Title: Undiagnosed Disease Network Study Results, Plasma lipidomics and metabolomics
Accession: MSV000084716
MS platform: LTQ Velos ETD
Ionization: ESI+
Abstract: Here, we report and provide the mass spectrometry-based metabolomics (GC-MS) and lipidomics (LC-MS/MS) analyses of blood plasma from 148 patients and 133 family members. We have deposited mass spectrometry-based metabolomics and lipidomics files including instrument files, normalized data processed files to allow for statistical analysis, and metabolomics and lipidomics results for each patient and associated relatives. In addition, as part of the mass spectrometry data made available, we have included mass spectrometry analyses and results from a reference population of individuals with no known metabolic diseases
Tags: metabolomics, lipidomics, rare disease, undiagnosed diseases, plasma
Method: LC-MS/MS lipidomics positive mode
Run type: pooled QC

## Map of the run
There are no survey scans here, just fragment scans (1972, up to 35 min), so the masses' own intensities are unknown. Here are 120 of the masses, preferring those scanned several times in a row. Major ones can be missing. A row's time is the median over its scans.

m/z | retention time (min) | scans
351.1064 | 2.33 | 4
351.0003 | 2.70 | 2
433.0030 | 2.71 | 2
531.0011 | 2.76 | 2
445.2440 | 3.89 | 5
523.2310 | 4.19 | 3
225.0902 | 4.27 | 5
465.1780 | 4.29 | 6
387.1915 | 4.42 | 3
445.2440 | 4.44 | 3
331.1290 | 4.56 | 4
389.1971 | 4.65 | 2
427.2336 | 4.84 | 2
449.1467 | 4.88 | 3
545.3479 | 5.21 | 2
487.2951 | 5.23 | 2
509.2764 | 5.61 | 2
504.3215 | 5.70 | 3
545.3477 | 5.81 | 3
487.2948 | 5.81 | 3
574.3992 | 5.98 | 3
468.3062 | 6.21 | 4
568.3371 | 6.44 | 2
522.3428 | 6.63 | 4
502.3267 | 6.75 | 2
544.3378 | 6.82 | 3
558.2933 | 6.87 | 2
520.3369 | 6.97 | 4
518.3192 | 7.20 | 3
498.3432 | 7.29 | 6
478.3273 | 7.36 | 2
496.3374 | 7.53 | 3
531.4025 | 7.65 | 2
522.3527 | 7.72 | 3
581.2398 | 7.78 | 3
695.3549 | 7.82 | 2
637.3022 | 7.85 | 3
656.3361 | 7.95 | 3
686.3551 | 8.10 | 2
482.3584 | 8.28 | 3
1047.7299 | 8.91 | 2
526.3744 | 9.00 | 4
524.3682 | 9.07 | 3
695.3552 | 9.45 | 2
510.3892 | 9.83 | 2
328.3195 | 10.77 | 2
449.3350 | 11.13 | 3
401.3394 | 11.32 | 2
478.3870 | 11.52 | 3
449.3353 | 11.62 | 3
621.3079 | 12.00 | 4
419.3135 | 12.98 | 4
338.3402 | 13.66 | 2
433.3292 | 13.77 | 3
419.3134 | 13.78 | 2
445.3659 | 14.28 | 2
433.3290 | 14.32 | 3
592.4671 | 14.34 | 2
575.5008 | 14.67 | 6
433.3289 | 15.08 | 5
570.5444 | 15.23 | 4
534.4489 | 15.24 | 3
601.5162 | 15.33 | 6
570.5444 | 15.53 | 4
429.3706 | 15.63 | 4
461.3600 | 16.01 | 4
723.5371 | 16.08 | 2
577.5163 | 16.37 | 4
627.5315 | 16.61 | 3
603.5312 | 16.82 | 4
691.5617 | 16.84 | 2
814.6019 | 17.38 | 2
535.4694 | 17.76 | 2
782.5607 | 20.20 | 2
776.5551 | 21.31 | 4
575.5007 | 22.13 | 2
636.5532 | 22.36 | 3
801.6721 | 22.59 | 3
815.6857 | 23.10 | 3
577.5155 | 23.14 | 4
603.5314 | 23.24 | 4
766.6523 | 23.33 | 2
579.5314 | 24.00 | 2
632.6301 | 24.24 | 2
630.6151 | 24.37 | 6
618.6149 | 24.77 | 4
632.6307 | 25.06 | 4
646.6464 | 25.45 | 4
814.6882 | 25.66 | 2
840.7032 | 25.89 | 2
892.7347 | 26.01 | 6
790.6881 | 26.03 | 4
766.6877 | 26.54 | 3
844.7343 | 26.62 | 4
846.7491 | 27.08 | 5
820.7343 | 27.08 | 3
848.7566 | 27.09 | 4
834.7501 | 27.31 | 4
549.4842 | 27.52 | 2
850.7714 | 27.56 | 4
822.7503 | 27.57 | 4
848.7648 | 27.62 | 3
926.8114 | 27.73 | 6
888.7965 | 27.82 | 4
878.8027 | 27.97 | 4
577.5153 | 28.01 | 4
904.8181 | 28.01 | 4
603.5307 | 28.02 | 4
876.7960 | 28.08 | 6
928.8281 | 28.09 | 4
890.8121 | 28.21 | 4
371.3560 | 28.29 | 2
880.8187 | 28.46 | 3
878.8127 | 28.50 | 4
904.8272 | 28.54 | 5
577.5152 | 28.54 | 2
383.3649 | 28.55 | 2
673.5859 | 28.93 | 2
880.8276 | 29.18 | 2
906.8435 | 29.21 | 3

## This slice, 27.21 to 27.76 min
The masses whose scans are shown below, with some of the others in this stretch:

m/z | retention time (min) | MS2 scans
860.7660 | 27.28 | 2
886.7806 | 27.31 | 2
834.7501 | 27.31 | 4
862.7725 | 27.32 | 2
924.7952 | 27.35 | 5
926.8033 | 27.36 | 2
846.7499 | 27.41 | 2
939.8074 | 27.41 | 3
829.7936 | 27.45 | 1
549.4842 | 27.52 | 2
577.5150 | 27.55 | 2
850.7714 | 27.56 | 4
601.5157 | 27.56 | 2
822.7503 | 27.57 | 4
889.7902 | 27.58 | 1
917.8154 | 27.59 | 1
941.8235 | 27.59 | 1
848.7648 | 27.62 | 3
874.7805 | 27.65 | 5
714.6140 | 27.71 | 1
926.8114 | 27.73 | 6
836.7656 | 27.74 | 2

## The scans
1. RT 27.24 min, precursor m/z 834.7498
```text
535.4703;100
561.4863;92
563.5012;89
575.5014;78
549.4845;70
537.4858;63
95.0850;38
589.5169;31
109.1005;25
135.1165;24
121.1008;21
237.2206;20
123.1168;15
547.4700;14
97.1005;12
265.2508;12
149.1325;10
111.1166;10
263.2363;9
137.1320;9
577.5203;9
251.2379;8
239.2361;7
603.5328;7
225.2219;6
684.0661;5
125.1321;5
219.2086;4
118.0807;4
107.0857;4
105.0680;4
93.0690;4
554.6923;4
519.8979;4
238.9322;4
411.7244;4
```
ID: Level 3: TG 49:2 | C52H96O6 | [M+NH4]+. Only the total of carbons and double bonds is known.
Fragment ions: 93.0690 = C7H9+ | 95.0850 = C7H11+ | 97.1005 = C7H13+ | 107.0857 = C8H11+ | 109.1005 = C8H13+ | 111.1166 = C8H15+ | 121.1008 = C9H13+ | 123.1168 = C9H15+ | 125.1321 = C9H17+ | 135.1165 = C10H15+ | 137.1320 = C10H17+ | 149.1325 = C11H17+ | 237.2206 = C16H29O+ | 239.2361 = C16H31O+ | 263.2363 = C18H31O+ | 535.4703 = C34H63O4+ | 537.4858 = C34H65O4+ | 547.4700 = C35H63O4+ | 549.4845 = C35H65O4+ | 561.4863 = C36H65O4+ | 563.5012 = C36H67O4+ | 575.5014 = C37H67O4+ | 589.5169 = C38H69O4+ | 603.5328 = C39H71O4+

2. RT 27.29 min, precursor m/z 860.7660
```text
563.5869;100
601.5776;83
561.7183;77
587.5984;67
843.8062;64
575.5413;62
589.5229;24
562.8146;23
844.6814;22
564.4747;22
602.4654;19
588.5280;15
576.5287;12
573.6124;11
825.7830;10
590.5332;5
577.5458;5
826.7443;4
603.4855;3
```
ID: Ion formula probably C54H102NO6+.

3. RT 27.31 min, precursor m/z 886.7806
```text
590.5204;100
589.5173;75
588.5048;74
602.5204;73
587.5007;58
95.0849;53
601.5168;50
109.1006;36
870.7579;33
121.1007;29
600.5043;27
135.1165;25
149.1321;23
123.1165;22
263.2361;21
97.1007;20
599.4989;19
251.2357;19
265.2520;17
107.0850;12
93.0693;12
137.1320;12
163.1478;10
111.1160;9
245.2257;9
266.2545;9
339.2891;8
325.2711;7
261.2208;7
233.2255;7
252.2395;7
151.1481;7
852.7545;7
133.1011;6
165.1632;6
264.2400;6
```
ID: [M+NH4]+ of TG 53:4, C56H100O6 (rule-based lipid annotation). Sum composition; the individual chains are not resolved.
Fragment ions: 93.0693 = C7H9+ | 95.0849 = C7H11+ | 97.1007 = C7H13+ | 107.0850 = C8H11+ | 109.1006 = C8H13+ | 111.1160 = C8H15+ | 121.1007 = C9H13+ | 123.1165 = C9H15+ | 133.1011 = C10H13+ | 135.1165 = C10H15+ | 137.1320 = C10H17+ | 149.1321 = C11H17+ | 151.1481 = C11H19+ | 163.1478 = C12H19+ | 165.1632 = C12H21+ | 233.2255 = C17H29+ | 245.2257 = C18H29+ | 251.2357 = C17H31O+ | 261.2208 = C18H29O+ | 263.2361 = C18H31O+ | 265.2520 = C18H33O+ | 339.2891 = C21H39O3+ | 587.5007 = C38H67O4+ | 589.5173 = C38H69O4+ | 601.5168 = C39H69O4+

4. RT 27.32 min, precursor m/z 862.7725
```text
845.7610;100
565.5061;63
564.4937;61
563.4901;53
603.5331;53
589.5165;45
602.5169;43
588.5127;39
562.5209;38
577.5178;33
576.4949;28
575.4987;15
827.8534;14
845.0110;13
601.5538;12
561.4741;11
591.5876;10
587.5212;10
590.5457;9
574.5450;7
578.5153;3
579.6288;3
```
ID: Ion formula probably C54H102NO6+. What was isolated is the M+2 isotope of that ion.

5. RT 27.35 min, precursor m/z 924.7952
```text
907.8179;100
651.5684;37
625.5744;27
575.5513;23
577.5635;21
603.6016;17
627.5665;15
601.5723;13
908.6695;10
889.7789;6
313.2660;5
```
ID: Ion formula probably C59H106NO6+. A better scan would help confirm this.

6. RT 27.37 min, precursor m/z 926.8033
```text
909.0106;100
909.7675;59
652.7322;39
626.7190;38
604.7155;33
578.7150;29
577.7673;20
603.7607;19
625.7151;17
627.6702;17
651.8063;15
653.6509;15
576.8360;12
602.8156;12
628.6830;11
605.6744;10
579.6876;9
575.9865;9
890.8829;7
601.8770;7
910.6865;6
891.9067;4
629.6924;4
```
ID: Ion formula probably C59H106NO6+. What was isolated is the M+2 isotope of that ion.

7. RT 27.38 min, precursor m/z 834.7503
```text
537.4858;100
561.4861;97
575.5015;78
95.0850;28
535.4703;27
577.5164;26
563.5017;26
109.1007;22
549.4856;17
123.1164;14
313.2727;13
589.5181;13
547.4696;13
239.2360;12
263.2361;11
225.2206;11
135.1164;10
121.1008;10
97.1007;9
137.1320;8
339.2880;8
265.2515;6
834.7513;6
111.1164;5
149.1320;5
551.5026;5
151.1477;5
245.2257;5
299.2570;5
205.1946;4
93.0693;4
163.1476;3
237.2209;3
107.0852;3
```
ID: triacylglycerol; TG 49:2; C52H96O6; [M+NH4]+. Only the total of carbons and double bonds is known.
Fragment ions: 95.0850 = C7H11+ | 97.1007 = C7H13+ | 109.1007 = C8H13+ | 111.1164 = C8H15+ | 121.1008 = C9H13+ | 123.1164 = C9H15+ | 135.1164 = C10H15+ | 137.1320 = C10H17+ | 149.1320 = C11H17+ | 151.1477 = C11H19+ | 225.2206 = C15H29O+ | 239.2360 = C16H31O+ | 245.2257 = C18H29+ | 263.2361 = C18H31O+ | 265.2515 = C18H33O+ | 299.2570 = C18H35O3+ | 313.2727 = C19H37O3+ | 339.2880 = C21H39O3+ | 535.4703 = C34H63O4+ | 537.4858 = C34H65O4+ | 547.4696 = C35H63O4+ | 549.4856 = C35H65O4+ | 551.5026 = C35H67O4+ | 561.4861 = C36H65O4+ | 563.5017 = C36H67O4+ | 575.5015 = C37H67O4+ | 577.5164 = C37H69O4+ | 589.5181 = C38H69O4+ | 834.7513 = C52H100NO6+ precursor

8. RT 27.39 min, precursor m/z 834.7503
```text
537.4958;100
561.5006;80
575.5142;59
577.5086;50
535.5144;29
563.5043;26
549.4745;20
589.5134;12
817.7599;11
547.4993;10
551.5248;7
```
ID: Composition C52H100NO6+; not identified further. A better scan would help confirm this.

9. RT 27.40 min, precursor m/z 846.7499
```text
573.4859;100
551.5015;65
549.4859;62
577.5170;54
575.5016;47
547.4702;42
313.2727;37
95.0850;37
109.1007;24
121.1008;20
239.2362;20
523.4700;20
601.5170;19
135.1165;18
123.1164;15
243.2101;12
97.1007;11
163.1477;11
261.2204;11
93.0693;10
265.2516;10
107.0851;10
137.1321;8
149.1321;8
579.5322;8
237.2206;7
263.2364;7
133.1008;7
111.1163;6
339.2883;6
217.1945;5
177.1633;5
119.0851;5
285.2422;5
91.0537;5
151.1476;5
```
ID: [M+NH4]+ of TG 50:3, C53H96O6 (rule-based lipid annotation). Only the total of carbons and double bonds is known.
Fragment ions: 91.0537 = C7H7+ | 93.0693 = C7H9+ | 95.0850 = C7H11+ | 97.1007 = C7H13+ | 107.0851 = C8H11+ | 109.1007 = C8H13+ | 111.1163 = C8H15+ | 119.0851 = C9H11+ | 121.1008 = C9H13+ | 123.1164 = C9H15+ | 133.1008 = C10H13+ | 135.1165 = C10H15+ | 137.1321 = C10H17+ | 149.1321 = C11H17+ | 151.1476 = C11H19+ | 163.1477 = C12H19+ | 177.1633 = C13H21+ | 217.1945 = C16H25+ | 237.2206 = C16H29O+ | 239.2362 = C16H31O+ | 243.2101 = C18H27+ | 261.2204 = C18H29O+ | 263.2364 = C18H31O+ | 265.2516 = C18H33O+ | 285.2422 = C17H33O3+ | 313.2727 = C19H37O3+ | 339.2883 = C21H39O3+ | 523.4700 = C33H63O4+ | 547.4702 = C35H63O4+ | 549.4859 = C35H65O4+ | 551.5015 = C35H67O4+ | 573.4859 = C37H65O4+ | 575.5016 = C37H67O4+ | 577.5170 = C37H69O4+ | 579.5322 = C37H71O4+ | 601.5170 = C39H69O4+

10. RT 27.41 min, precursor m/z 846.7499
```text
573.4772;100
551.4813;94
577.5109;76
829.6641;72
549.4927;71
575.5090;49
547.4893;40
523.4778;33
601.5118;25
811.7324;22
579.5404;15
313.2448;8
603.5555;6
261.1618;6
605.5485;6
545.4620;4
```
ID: Composition C53H100NO6+; not identified further.

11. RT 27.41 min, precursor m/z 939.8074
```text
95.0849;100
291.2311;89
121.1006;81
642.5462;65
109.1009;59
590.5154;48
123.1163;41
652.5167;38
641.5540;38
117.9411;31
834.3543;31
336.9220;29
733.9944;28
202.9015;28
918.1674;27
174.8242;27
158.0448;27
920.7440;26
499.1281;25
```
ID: Composition C59H107N2O6+; not identified further. This ion alone may not settle the call. Estimated probability 0.90.
Fragment ions: 95.0849 = C7H11+ | 109.1009 = C8H13+ | 121.1006 = C9H13+ | 123.1163 = C9H15+ | 158.0448 = C6H8NO4+ | 291.2311 = C19H31O2+ | 590.5154 = C40H66N2O+• | 642.5462 = C41H72NO4+ | 652.5167 = C41H68N2O4+•

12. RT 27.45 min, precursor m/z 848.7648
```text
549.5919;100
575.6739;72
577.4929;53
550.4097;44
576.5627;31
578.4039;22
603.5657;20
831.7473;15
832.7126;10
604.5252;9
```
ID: Ion formula probably C53H102NO6+.

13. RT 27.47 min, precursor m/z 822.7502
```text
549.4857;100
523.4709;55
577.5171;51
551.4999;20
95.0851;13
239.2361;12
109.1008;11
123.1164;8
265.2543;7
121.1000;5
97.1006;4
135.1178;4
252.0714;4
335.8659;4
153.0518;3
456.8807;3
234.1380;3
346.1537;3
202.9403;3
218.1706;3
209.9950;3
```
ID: [M+NH4]+ of TG 48:1, C51H96O6 (rule-based lipid annotation).
Fragment ions: 95.0851 = C7H11+ | 97.1006 = C7H13+ | 109.1008 = C8H13+ | 121.1000 = C9H13+ | 123.1164 = C9H15+ | 239.2361 = C16H31O+ | 523.4709 = C33H63O4+ | 549.4857 = C35H65O4+ | 551.4999 = C35H67O4+ | 577.5171 = C37H69O4+

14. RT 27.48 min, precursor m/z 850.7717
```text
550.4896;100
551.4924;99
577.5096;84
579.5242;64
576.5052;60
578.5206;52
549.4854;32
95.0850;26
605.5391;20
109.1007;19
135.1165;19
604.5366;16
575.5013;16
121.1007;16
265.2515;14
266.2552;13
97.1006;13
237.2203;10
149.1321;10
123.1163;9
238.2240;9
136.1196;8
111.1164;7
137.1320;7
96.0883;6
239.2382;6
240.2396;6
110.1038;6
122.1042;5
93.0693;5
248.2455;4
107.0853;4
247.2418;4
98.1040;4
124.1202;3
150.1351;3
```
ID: Ion formula probably C53H102NO6+. What was isolated is the M+2 isotope of that ion.

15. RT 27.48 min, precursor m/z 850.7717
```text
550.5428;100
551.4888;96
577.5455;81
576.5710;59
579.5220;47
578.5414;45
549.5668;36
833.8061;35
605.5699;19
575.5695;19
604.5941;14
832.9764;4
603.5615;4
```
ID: Ion formula probably C53H102NO6+. What was isolated is the M+2 isotope of that ion.

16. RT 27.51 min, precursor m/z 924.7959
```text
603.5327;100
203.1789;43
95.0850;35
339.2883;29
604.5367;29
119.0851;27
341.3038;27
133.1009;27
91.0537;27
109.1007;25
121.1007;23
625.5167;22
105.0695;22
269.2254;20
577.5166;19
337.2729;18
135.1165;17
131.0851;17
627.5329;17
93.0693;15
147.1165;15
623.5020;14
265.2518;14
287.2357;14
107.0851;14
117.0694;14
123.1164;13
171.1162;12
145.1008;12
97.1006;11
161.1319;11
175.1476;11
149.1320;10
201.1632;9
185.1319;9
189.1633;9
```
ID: triacylglycerol; TG 56:6; C59H102O6; [M+NH4]+.
Fragment ions: 91.0537 = C7H7+ | 93.0693 = C7H9+ | 95.0850 = C7H11+ | 97.1006 = C7H13+ | 105.0695 = C8H9+ | 107.0851 = C8H11+ | 109.1007 = C8H13+ | 117.0694 = C9H9+ | 119.0851 = C9H11+ | 121.1007 = C9H13+ | 123.1164 = C9H15+ | 131.0851 = C10H11+ | 133.1009 = C10H13+ | 135.1165 = C10H15+ | 145.1008 = C11H13+ | 147.1165 = C11H15+ | 149.1320 = C11H17+ | 161.1319 = C12H17+ | 171.1162 = C13H15+ | 175.1476 = C13H19+ | 185.1319 = C14H17+ | 189.1633 = C14H21+ | 201.1632 = C15H21+ | 203.1789 = C15H23+ | 265.2518 = C18H33O+ | 269.2254 = C20H29+ | 287.2357 = C20H31O+ | 337.2729 = C21H37O3+ | 339.2883 = C21H39O3+ | 341.3038 = C21H41O3+ | 577.5166 = C37H69O4+ | 603.5327 = C39H71O4+ | 623.5020 = C41H67O4+ | 625.5167 = C41H69O4+ | 627.5329 = C41H71O4+

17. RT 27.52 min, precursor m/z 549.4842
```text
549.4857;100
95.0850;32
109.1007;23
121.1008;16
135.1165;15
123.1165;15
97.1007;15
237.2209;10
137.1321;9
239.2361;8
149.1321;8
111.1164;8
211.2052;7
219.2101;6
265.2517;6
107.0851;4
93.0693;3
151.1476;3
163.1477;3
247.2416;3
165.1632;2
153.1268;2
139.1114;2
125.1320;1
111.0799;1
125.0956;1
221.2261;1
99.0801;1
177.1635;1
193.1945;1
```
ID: Composition C35H65O4+; not identified further. Estimated probability 0.99. Likely class: Glycerolipids.
Fragment ions: 93.0693 = C7H9+ | 95.0850 = C7H11+ | 97.1007 = C7H13+ | 107.0851 = C8H11+ | 109.1007 = C8H13+ | 111.0799 = C7H11O+ | 111.1164 = C8H15+ | 121.1008 = C9H13+ | 123.1165 = C9H15+ | 125.0956 = C8H13O+ | 125.1320 = C9H17+ | 135.1165 = C10H15+ | 137.1321 = C10H17+ | 139.1114 = C9H15O+ | 149.1321 = C11H17+ | 151.1476 = C11H19+ | 153.1268 = C10H17O+ | 163.1477 = C12H19+ | 165.1632 = C12H21+ | 211.2052 = C14H27O+ | 219.2101 = C16H27+ | 237.2209 = C16H29O+ | 239.2361 = C16H31O+ | 247.2416 = C18H31+ | 265.2517 = C18H33O+ | 549.4857 = C35H65O4+ precursor

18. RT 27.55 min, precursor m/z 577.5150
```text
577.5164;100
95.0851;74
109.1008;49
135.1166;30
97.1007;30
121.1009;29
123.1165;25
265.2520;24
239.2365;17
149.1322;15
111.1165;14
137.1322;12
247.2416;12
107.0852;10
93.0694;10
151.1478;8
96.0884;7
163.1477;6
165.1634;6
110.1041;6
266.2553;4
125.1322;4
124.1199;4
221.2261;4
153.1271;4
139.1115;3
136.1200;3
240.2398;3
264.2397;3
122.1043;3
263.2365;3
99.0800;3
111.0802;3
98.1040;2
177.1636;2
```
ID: Composition C37H69O4+; not identified further. Estimated probability 1.00. Likely class: Glycerolipids.
Fragment ions: 93.0694 = C7H9+ | 95.0851 = C7H11+ | 97.1007 = C7H13+ | 107.0852 = C8H11+ | 109.1008 = C8H13+ | 111.1165 = C8H15+ | 121.1009 = C9H13+ | 123.1165 = C9H15+ | 125.1322 = C9H17+ | 135.1166 = C10H15+ | 137.1322 = C10H17+ | 139.1115 = C9H15O+ | 149.1322 = C11H17+ | 151.1478 = C11H19+ | 153.1271 = C10H17O+ | 163.1477 = C12H19+ | 165.1634 = C12H21+ | 221.2261 = C16H29+ | 239.2365 = C16H31O+ | 247.2416 = C18H31+ | 265.2520 = C18H33O+ | 577.5164 = C37H69O4+ precursor

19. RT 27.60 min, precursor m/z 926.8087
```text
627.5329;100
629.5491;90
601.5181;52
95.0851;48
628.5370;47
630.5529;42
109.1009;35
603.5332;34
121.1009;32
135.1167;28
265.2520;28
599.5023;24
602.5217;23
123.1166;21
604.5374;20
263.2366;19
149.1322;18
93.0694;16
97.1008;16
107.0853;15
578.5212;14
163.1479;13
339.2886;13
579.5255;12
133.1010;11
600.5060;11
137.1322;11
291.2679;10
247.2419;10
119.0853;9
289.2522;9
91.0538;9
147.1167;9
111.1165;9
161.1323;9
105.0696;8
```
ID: [M+NH4]+ of TG 56:5, C59H104O6 (rule-based lipid annotation). Only the total of carbons and double bonds is known.
Fragment ions: 91.0538 = C7H7+ | 93.0694 = C7H9+ | 95.0851 = C7H11+ | 97.1008 = C7H13+ | 105.0696 = C8H9+ | 107.0853 = C8H11+ | 109.1009 = C8H13+ | 111.1165 = C8H15+ | 119.0853 = C9H11+ | 121.1009 = C9H13+ | 123.1166 = C9H15+ | 133.1010 = C10H13+ | 135.1167 = C10H15+ | 137.1322 = C10H17+ | 147.1167 = C11H15+ | 149.1322 = C11H17+ | 161.1323 = C12H17+ | 163.1479 = C12H19+ | 247.2419 = C18H31+ | 263.2366 = C18H31O+ | 265.2520 = C18H33O+ | 289.2522 = C20H33O+ | 291.2679 = C20H35O+ | 339.2886 = C21H39O3+ | 599.5023 = C39H67O4+ | 601.5181 = C39H69O4+ | 603.5332 = C39H71O4+ | 627.5329 = C41H71O4+ | 629.5491 = C41H73O4+

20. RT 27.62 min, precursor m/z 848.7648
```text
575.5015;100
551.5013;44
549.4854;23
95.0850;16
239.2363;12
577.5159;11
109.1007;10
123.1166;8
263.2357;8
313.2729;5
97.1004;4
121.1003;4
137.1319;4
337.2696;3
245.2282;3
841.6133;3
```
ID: triacylglycerol; TG 50:2; C53H98O6; [M+NH4]+. Sum composition; the individual chains are not resolved.
Fragment ions: 95.0850 = C7H11+ | 97.1004 = C7H13+ | 109.1007 = C8H13+ | 121.1003 = C9H13+ | 123.1166 = C9H15+ | 239.2363 = C16H31O+ | 263.2357 = C18H31O+ | 313.2729 = C19H37O3+ | 549.4854 = C35H65O4+ | 551.5013 = C35H67O4+ | 575.5015 = C37H67O4+ | 577.5159 = C37H69O4+

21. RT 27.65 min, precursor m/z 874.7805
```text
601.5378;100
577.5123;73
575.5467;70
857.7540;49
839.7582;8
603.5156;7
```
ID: Ion formula probably C55H104NO6+.
Fragment ions: 601.5378 = C36H73O6+ | 857.7540 = C55H101O6+ loss of NH3

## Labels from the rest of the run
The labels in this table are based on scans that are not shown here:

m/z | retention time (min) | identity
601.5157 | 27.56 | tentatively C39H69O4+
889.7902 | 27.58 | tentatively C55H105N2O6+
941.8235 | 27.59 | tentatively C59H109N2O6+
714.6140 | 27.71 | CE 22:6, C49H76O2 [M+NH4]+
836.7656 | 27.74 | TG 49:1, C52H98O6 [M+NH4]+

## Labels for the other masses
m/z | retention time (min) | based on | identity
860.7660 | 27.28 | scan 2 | tentatively C54H102NO6+
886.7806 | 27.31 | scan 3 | TG 53:4, C56H100O6 [M+NH4]+
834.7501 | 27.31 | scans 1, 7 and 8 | TG 49:2, C52H96O6 [M+NH4]+
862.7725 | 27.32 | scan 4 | perhaps an isotope peak of C54H102NO6+
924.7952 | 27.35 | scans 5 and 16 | TG 56:6, C59H102O6 [M+NH4]+
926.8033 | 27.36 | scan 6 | perhaps an isotope peak of C59H106NO6+
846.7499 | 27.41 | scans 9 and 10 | TG 50:3, C53H96O6 [M+NH4]+
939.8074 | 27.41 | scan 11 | probably C59H107N2O6+
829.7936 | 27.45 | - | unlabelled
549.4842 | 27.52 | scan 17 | C35H65O4+
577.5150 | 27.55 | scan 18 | C37H69O4+
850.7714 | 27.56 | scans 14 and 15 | perhaps an isotope peak of C53H102NO6+
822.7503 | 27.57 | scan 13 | TG 48:1, C51H96O6 [M+NH4]+
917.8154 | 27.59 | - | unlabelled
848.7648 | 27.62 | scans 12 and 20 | TG 50:2, C53H98O6 [M+NH4]+
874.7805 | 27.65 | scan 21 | tentatively C55H104NO6+
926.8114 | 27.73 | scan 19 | TG 56:5, C59H104O6 [M+NH4]+